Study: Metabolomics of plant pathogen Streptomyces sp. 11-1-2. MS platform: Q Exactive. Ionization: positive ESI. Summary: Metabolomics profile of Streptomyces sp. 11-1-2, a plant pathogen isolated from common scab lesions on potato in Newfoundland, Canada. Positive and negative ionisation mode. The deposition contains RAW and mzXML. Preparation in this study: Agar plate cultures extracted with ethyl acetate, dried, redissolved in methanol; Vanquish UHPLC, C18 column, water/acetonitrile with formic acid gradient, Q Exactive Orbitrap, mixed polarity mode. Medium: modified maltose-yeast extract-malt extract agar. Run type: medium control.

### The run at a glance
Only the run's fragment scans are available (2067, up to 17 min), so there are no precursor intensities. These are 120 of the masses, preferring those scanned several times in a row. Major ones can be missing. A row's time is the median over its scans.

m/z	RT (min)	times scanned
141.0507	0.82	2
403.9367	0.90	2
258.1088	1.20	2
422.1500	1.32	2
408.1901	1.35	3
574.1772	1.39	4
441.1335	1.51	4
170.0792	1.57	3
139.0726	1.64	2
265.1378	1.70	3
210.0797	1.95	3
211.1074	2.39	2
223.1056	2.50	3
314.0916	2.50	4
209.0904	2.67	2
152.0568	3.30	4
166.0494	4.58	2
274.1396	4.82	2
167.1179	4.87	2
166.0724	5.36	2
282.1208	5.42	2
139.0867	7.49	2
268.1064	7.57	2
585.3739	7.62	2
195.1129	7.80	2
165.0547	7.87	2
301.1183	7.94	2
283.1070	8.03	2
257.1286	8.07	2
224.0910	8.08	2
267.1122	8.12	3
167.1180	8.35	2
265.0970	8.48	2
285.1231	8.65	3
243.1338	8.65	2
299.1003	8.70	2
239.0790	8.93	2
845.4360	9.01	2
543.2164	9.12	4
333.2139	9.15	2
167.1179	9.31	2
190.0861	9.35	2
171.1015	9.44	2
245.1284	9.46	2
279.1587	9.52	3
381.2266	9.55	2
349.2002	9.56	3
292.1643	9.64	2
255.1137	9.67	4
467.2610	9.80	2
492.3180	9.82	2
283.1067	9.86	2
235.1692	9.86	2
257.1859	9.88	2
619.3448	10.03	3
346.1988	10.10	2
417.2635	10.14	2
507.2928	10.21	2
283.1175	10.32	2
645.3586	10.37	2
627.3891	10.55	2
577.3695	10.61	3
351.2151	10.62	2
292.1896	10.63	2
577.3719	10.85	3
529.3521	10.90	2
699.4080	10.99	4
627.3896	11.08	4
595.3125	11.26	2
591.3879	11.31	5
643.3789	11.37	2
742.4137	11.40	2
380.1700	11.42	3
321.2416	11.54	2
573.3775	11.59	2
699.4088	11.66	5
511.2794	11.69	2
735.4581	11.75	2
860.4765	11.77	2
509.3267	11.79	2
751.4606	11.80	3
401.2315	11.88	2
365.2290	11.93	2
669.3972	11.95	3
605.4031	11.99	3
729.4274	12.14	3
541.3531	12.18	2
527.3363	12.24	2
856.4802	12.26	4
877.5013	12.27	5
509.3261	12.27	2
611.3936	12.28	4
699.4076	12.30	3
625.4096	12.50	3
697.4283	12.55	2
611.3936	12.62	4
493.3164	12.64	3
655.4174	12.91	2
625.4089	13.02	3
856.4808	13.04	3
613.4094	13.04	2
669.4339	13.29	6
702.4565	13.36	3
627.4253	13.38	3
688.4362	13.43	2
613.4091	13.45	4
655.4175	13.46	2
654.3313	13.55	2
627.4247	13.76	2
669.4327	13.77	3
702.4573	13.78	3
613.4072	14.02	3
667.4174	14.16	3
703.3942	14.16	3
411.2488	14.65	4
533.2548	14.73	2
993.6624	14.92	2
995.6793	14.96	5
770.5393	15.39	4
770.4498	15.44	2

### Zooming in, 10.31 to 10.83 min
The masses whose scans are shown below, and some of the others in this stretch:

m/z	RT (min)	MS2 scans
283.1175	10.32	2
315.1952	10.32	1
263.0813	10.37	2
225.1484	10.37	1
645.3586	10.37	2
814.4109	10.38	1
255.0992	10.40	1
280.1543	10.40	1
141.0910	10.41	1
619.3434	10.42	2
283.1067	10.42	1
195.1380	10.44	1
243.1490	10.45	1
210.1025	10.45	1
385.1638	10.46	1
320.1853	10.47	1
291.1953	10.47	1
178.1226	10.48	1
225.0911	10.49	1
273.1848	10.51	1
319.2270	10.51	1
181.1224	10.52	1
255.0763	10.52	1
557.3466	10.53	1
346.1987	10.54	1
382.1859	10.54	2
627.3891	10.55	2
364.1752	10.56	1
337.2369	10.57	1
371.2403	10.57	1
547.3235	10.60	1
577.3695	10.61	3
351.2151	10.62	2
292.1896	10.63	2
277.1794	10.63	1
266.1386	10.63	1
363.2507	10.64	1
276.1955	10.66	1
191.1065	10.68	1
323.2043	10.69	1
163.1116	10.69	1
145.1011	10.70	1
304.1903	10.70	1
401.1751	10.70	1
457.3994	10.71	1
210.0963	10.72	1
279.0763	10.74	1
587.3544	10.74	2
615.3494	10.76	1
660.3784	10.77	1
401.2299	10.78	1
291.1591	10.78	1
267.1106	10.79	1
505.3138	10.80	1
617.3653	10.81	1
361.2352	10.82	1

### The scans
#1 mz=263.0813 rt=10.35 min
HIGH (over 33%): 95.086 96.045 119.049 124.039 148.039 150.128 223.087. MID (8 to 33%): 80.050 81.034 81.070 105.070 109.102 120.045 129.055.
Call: Formula candidates: C16H11N2O2+, score 0.54. If C16H11N2O2+: assigned product ions: 148.039 C8H6NO2+, 124.039 C6H6NO2+, 120.045 C7H6NO+, 119.049 C8H7O+, 81.034 C5H5O+.

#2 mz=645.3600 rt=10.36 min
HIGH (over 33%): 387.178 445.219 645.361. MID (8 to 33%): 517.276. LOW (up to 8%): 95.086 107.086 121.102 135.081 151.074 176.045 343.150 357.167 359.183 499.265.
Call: By mass alone: 107.086 C8H11+. Formula candidates: C31H53N2O12+, score 0.14.

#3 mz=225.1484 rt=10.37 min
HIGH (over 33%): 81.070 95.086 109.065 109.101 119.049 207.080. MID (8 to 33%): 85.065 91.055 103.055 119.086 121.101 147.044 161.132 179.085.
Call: C13H21O3+; most likely C13H20O3 as [M+H]+. No structure assigned. Confidence 0.74.
Fragment ions:
81.070 C6H9+
85.065 C5H9O+
91.055 C7H7+
95.086 C7H11+
103.055 C8H7+
109.065 C7H9O+
109.101 C8H13+
119.049 C8H7O+
119.086 C9H11+
121.101 C9H13+
161.132 C12H17+ loss of CH2O2 + H2O

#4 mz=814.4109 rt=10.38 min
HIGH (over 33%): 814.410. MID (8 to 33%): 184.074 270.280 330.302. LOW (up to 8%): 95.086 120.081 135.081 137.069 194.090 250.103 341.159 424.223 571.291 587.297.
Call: By mass alone: 135.081 C9H11O+, 120.081 C8H10N+, 95.086 C7H11+. Possible markers: 120.081 (phenylalanine immonium).

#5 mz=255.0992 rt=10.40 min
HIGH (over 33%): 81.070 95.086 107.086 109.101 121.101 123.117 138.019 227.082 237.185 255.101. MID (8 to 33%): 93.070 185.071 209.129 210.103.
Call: By mass alone: 121.101 C9H13+, 109.101 C8H13+, 107.086 C8H11+, 95.086 C7H11+, 93.070 C7H9+, 81.070 C6H9+.

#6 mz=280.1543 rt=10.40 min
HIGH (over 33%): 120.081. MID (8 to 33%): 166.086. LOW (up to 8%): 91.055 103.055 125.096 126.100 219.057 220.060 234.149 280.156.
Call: Composition C15H22NO4+; not identified further. Confidence 1.00.
Fragment ions:
120.081 C8H10N+
166.086 C9H12NO2+
234.149 C14H20NO2+ loss of CH2O2
280.156 precursor

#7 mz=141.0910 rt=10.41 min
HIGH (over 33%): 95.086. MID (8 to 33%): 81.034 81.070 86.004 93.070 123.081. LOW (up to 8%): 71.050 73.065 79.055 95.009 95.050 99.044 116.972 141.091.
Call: Composition C8H13O2+; not identified further. Confidence 1.00.
Fragment ions:
71.050 C4H7O+ loss of C4H6O
81.034 C5H5O+ loss of C3H8O
81.070 C6H9+ loss of C2H4O2
93.070 C7H9+ loss of CH4O2
95.050 C6H7O+ loss of C2H6O
95.086 C7H11+ loss of CH2O2
99.044 C5H7O2+ loss of C3H6
123.081 C8H11O+ loss of H2O
141.091 precursor

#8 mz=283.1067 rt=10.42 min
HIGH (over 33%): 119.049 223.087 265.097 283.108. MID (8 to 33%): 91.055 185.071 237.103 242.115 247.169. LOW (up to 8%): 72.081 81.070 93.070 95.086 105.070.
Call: Composition C16H15N2O3+; not identified further. Confidence 0.96.
Fragment ions:
81.070 C6H9+
91.055 C7H7+
93.070 C7H9+
105.070 C8H9+
119.049 C8H7O+
185.071 C11H9N2O+ loss of C5H6O2
223.087 C14H11N2O+ loss of C2H4O2
237.103 C15H13N2O+ loss of CH2O2
265.097 C16H13N2O2+ loss of H2O
283.108 precursor

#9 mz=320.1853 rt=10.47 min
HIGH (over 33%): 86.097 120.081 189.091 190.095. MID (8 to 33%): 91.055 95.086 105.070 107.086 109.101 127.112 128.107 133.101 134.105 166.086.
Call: C18H26NO4+; most likely C18H25NO4 as [M+H]+. No structure assigned. Confidence 0.97.
Fragment ions:
86.097 C5H12N+
91.055 C7H7+
95.086 C7H11+
105.070 C8H9+
107.086 C8H11+
109.101 C8H13+
120.081 C8H10N+
127.112 C8H15O+
128.107 C7H14NO+
133.101 C10H13+
166.086 C9H12NO2+
189.091 C12H13O2+

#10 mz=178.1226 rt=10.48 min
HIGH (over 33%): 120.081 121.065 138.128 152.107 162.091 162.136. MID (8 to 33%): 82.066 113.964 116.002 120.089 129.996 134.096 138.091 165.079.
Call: Composition C11H16NO+; not identified further. Confidence 0.99.
Fragment ions:
82.066 C5H8N+ loss of C6H8O
120.081 C8H10N+ loss of C3H6O
121.065 C8H9O+ loss of C3H7N
134.096 C9H12N+ loss of C2H4O
138.091 C8H12NO+ loss of C3H4
152.107 C9H14NO+ loss of C2H2
162.091 C10H12NO+ loss of CH4

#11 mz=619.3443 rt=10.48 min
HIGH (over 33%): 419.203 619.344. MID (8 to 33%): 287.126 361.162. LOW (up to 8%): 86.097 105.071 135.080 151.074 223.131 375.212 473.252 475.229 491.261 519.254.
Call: C32H52NaO10+; most likely C32H52O10 as [M+Na]+. No structure assigned. Confidence 0.88.
Fragment ions:
105.071 C8H9+
135.080 C9H11O+
151.074 C7H12NaO2+
223.131 C11H20NaO3+
287.126 C15H20NaO4+
361.162 C18H26NaO6+
473.252 C25H38NaO7+
491.261 C25H40NaO8+
619.344 precursor

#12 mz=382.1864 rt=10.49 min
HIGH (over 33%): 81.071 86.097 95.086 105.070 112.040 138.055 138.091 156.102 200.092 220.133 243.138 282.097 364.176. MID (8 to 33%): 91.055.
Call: C19H28NO7+; most likely C19H27NO7 as [M+H]+. No structure assigned. Confidence 0.81.
Fragment ions:
81.071 C6H9+
86.097 C5H12N+
91.055 C7H7+
95.086 C7H11+
105.070 C8H9+
112.040 C5H6NO2+
138.055 C7H8NO2+
138.091 C8H12NO+
156.102 C8H14NO2+
200.092 C9H14NO4+
220.133 C13H18NO2+
243.138 C16H19O2+
282.097 C13H16NO6+
364.176 C19H26NO6+ loss of H2O

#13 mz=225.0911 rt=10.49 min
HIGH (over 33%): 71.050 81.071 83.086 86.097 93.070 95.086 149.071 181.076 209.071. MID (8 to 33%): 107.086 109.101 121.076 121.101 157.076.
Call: By mass alone: 157.076 C10H9N2+, 121.076 C7H9N2+, 95.086 C7H11+, 93.070 C7H9+, 86.097 C5H12N+, 83.086 C6H11+, 81.071 C6H9+, 71.050 C4H7O+. Possible markers: 86.097 (leucine or isoleucine immonium).

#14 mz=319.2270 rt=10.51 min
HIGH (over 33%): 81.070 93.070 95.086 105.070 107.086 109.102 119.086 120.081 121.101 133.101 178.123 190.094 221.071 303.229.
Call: By mass alone: 133.101 C10H13+, 121.101 C9H13+, 119.086 C9H11+, 109.102 C8H13+, 107.086 C8H11+, 105.070 C8H9+, 95.086 C7H11+, 93.070 C7H9+, 81.070 C6H9+.

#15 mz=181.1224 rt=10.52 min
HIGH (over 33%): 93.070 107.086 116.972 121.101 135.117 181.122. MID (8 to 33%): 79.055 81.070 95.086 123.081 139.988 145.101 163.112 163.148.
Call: C11H17O2+; most likely C11H16O2 as [M+H]+. No structure assigned. Confidence 0.75.
Possible structures for C11H16O2 [M+H]+ (probability):
Dihydroactinidiolide, CC1(C)CCCC2(C)OC(=O)C=C12, p=0.19
something else, p=0.81
Fragment ions:
79.055 C6H7+
81.070 C6H9+
93.070 C7H9+ loss of C4H8O2
95.086 C7H11+ loss of C4H6O2
107.086 C8H11+ loss of C3H6O2
121.101 C9H13+ loss of C2H4O2
123.081 C8H11O+ loss of C3H6O
135.117 C10H15+ loss of CH2O2
145.101 C11H13+ loss of 2 H2O
163.112 C11H15O+ loss of H2O
181.122 precursor

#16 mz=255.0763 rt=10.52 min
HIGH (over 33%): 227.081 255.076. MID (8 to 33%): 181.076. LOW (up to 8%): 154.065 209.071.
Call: Composition C14H11N2O3+; not identified further. Confidence 1.00.
Fragment ions:
181.076 C12H9N2+ loss of C2H2O3
209.071 C13H9N2O+ loss of CH2O2
227.081 C13H11N2O2+ loss of CO
255.076 precursor

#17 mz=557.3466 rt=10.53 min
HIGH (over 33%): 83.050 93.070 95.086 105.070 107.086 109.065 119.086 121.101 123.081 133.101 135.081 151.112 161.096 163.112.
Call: C33H49O7+; most likely C33H48O7 as [M+H]+. No structure assigned. Confidence 0.80.
Possible structures for C33H48O7 [M+H]+ (probability):
Kazusamycin, CCC(C=CC1OC(=O)C=CC1C)=CC(C)CC=CC(C)=CC(CO)C(=O)C(C)C(O)C(C)CC(C)=CC(=O)O, p=0.10
something else, p=0.90
Fragment ions:
83.050 C5H7O+
93.070 C7H9+
95.086 C7H11+
105.070 C8H9+
107.086 C8H11+
109.065 C7H9O+
119.086 C9H11+
121.101 C9H13+
123.081 C8H11O+
133.101 C10H13+
135.081 C9H11O+
151.112 C10H15O+
161.096 C11H13O+
163.112 C11H15O+

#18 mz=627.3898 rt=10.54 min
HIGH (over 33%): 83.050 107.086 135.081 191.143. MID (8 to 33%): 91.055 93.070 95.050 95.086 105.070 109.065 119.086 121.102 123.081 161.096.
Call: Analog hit: carbenoxolone | CC1(C(=O)O)CCC2(C)CCC3(C)C(=CC(=O)C4C5(C)CCC(OC(=O)CCC(=O)O)C(C)(C)C5CCC43C)C2C1 | [M+H]+ | delta +56.0262 | +C3H4O. So [M+H]+ of C37H54O8. The link is tentative.
Fragment ions:
83.050 C5H7O+
91.055 C7H7+
93.070 C7H9+
95.050 C6H7O+
95.086 C7H11+
105.070 C8H9+
107.086 C8H11+
109.065 C7H9O+
119.086 C9H11+
121.102 C9H13+
123.081 C8H11O+
135.081 C9H11O+
161.096 C11H13O+
191.143 C13H19O+

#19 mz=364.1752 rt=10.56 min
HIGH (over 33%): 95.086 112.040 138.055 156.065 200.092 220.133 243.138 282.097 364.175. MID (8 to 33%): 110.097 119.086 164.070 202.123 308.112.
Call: Composition C19H26NO6+; not identified further. Confidence 0.99.
Fragment ions:
95.086 C7H11+
110.097 C7H12N+
112.040 C5H6NO2+
119.086 C9H11+
138.055 C7H8NO2+
156.065 C7H10NO3+
164.070 C9H10NO2+
200.092 C9H14NO4+
202.123 C13H16NO+
220.133 C13H18NO2+
243.138 C16H19O2+
282.097 C13H16NO6+ loss of C6H10
308.112 C15H18NO6+ loss of C4H8
364.175 precursor

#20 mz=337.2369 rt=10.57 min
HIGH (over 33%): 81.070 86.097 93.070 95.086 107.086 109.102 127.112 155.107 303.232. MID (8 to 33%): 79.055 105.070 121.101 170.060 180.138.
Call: By mass alone: 155.107 C9H15O2+, 127.112 C8H15O+, 121.101 C9H13+, 109.102 C8H13+, 107.086 C8H11+, 105.070 C8H9+, 95.086 C7H11+, 93.070 C7H9+, 86.097 C5H12N+, 81.070 C6H9+, 79.055 C6H7+. Possible markers: 86.097 (leucine or isoleucine immonium).

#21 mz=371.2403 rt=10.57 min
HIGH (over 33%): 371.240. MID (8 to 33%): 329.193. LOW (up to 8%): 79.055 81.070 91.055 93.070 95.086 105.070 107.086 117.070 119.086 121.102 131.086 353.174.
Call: Losses from the precursor: C3H6 to 329.193. By mass alone: 131.086 C10H11+, 121.102 C9H13+, 119.086 C9H11+, 117.070 C9H9+, 107.086 C8H11+, 105.070 C8H9+, 95.086 C7H11+, 93.070 C7H9+, 91.055 C7H7+, 81.070 C6H9+.

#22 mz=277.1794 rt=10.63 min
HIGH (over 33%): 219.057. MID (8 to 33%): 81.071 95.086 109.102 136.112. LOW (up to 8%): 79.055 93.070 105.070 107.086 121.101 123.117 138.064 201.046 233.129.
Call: By mass alone: 123.117 C9H15+, 121.101 C9H13+, 109.102 C8H13+, 107.086 C8H11+, 95.086 C7H11+, 93.070 C7H9+, 81.071 C6H9+.

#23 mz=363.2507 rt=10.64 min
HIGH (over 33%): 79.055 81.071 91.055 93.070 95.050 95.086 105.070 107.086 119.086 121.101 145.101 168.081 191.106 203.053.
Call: By mass alone: 145.101 C11H13+, 121.101 C9H13+, 119.086 C9H11+, 107.086 C8H11+, 105.070 C8H9+, 95.086 C7H11+, 95.050 C6H7O+, 93.070 C7H9+, 91.055 C7H7+, 81.071 C6H9+, 79.055 C6H7+. Possible markers: 91.055 (benzyl or tropylium).

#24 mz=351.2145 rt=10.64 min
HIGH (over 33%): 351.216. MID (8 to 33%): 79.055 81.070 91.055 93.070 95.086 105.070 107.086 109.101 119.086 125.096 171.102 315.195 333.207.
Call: By mass alone: 171.102 C9H15O3+, 125.096 C8H13O+, 119.086 C9H11+, 109.101 C8H13+, 107.086 C8H11+, 105.070 C8H9+, 95.086 C7H11+, 93.070 C7H9+, 91.055 C7H7+, 81.070 C6H9+, 79.055 C6H7+. Possible markers: 91.055 (benzyl or tropylium). Formula candidates: C18H32NaO5+, score 0.42.

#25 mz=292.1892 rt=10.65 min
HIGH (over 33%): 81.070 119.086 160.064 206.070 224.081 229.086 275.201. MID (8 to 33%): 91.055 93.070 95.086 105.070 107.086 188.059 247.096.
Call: By mass alone: 119.086 C9H11+, 107.086 C8H11+, 105.070 C8H9+, 95.086 C7H11+, 93.070 C7H9+, 91.055 C7H7+, 81.070 C6H9+. Possible markers: 91.055 (benzyl or tropylium).

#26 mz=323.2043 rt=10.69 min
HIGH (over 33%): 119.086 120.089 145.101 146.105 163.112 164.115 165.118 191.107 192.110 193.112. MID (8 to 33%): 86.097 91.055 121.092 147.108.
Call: By mass alone: 163.112 C11H15O+, 145.101 C11H13+, 119.086 C9H11+, 91.055 C7H7+, 86.097 C5H12N+. Possible markers: 91.055 (benzyl or tropylium), 86.097 (leucine or isoleucine immonium).

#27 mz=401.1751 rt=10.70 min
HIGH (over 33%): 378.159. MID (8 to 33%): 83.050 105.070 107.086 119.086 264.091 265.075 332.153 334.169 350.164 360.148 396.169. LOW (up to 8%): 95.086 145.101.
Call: By mass alone: 145.101 C11H13+, 119.086 C9H11+, 107.086 C8H11+, 105.070 C8H9+, 95.086 C7H11+, 83.050 C5H7O+.

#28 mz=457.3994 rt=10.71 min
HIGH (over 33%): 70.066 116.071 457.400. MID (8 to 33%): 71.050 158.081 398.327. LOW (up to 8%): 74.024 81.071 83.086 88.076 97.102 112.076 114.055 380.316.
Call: Losses from the precursor: C3H9N to 398.327. Formula candidates: C26H53N2O4+, score 0.66. If right, neutral C26H52N2O4, [M+H]+. If C26H53N2O4+: fragment formulas: 398.327 C23H44NO4+, 380.316 C23H42NO3+, 158.081 C7H12NO3+, 116.071 C5H10NO2+, 114.055 C5H8NO2+, 112.076 C6H10NO+, 97.102 C7H13+, 88.076 C4H10NO+, 83.086 C6H11+, 74.024 C2H4NO2+, 71.050 C4H7O+, 70.066 C4H8N+.

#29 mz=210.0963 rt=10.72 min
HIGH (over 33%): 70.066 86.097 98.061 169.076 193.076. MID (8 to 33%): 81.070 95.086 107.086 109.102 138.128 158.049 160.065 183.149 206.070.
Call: By mass alone: 138.128 C9H16N+, 109.102 C8H13+, 107.086 C8H11+, 98.061 C5H8NO+, 95.086 C7H11+, 86.097 C5H12N+, 81.070 C6H9+, 70.066 C4H8N+. Possible markers: 86.097 (leucine or isoleucine immonium), 70.066 (proline immonium).

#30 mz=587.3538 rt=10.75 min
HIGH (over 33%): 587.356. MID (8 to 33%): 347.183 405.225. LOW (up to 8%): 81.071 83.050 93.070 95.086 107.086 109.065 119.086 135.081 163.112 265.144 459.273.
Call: By mass alone: 163.112 C11H15O+, 135.081 C9H11O+, 119.086 C9H11+, 109.065 C7H9O+, 107.086 C8H11+, 95.086 C7H11+, 93.070 C7H9+, 81.071 C6H9+. Formula candidates: C29H51N2O10+, score 0.45; C32H52NaO8+, score 0.12.

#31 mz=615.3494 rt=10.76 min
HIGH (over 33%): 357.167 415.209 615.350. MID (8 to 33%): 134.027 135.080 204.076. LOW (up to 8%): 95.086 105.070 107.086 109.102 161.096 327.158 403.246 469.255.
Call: C33H52NaO9+; most likely C33H52O9 as [M+Na]+. No structure assigned. Confidence 0.78.
Fragment ions:
95.086 C7H11+
105.070 C8H9+
107.086 C8H11+
109.102 C8H13+
135.080 C9H11O+
161.096 C11H13O+
204.076 C10H13NaO3+•
327.158 C18H24NaO4+
357.167 C19H26NaO5+
403.246 C22H36NaO5+
415.209 C22H32NaO6+
615.350 precursor

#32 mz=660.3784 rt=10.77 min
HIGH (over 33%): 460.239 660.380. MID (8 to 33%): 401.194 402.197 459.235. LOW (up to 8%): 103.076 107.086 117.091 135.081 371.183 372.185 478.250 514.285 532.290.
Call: By mass alone: 135.081 C9H11O+, 117.091 C6H13O2+, 107.086 C8H11+, 103.076 C5H11O2+.

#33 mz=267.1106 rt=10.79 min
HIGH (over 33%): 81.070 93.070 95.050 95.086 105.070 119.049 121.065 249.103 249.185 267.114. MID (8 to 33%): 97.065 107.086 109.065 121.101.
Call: By mass alone: 121.101 C9H13+, 121.065 C8H9O+, 109.065 C7H9O+, 107.086 C8H11+, 105.070 C8H9+, 97.065 C6H9O+, 95.086 C7H11+, 95.050 C6H7O+, 93.070 C7H9+, 81.070 C6H9+.

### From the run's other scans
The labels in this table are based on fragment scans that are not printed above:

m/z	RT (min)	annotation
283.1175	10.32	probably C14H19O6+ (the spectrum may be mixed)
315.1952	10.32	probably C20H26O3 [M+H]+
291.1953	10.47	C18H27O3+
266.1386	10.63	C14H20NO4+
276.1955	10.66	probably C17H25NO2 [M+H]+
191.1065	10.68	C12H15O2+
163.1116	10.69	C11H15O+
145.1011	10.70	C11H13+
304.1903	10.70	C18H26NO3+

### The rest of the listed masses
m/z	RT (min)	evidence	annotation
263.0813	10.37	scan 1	not assigned
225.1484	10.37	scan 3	probably C13H20O3 [M+H]+
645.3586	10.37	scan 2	not assigned
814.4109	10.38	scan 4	not assigned
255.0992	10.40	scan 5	not assigned
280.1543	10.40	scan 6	C15H22NO4+
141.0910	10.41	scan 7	C8H13O2+
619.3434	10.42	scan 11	probably C32H52O10 [M+Na]+
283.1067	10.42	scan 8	C16H15N2O3+
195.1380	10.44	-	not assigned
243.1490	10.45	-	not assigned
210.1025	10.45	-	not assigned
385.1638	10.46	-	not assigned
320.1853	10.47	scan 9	probably C18H25NO4 [M+H]+
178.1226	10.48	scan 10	C11H16NO+
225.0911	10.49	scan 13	not assigned
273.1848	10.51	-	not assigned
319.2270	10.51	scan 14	not assigned
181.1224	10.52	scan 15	probably C11H16O2 [M+H]+
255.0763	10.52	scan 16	C14H11N2O3+
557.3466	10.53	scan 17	probably C33H48O7 [M+H]+
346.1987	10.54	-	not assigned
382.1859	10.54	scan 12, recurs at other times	probably C19H27NO7 [M+H]+ (perhaps background, or a peak's tail)
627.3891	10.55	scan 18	probably C37H54O8 [M+H]+
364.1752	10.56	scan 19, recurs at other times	C19H26NO6+ (perhaps background, or a peak's tail)
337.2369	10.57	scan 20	not assigned
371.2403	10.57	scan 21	not assigned
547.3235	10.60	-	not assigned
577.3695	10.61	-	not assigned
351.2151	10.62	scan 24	not assigned
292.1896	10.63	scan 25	not assigned
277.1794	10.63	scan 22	not assigned
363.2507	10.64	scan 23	not assigned
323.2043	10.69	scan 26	not assigned
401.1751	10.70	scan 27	not assigned
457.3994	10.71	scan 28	not assigned
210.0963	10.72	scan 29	not assigned
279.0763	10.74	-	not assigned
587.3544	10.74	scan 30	not assigned
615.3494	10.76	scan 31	probably C33H52O9 [M+Na]+
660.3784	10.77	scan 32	not assigned
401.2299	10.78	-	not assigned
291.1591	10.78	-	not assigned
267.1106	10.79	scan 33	not assigned
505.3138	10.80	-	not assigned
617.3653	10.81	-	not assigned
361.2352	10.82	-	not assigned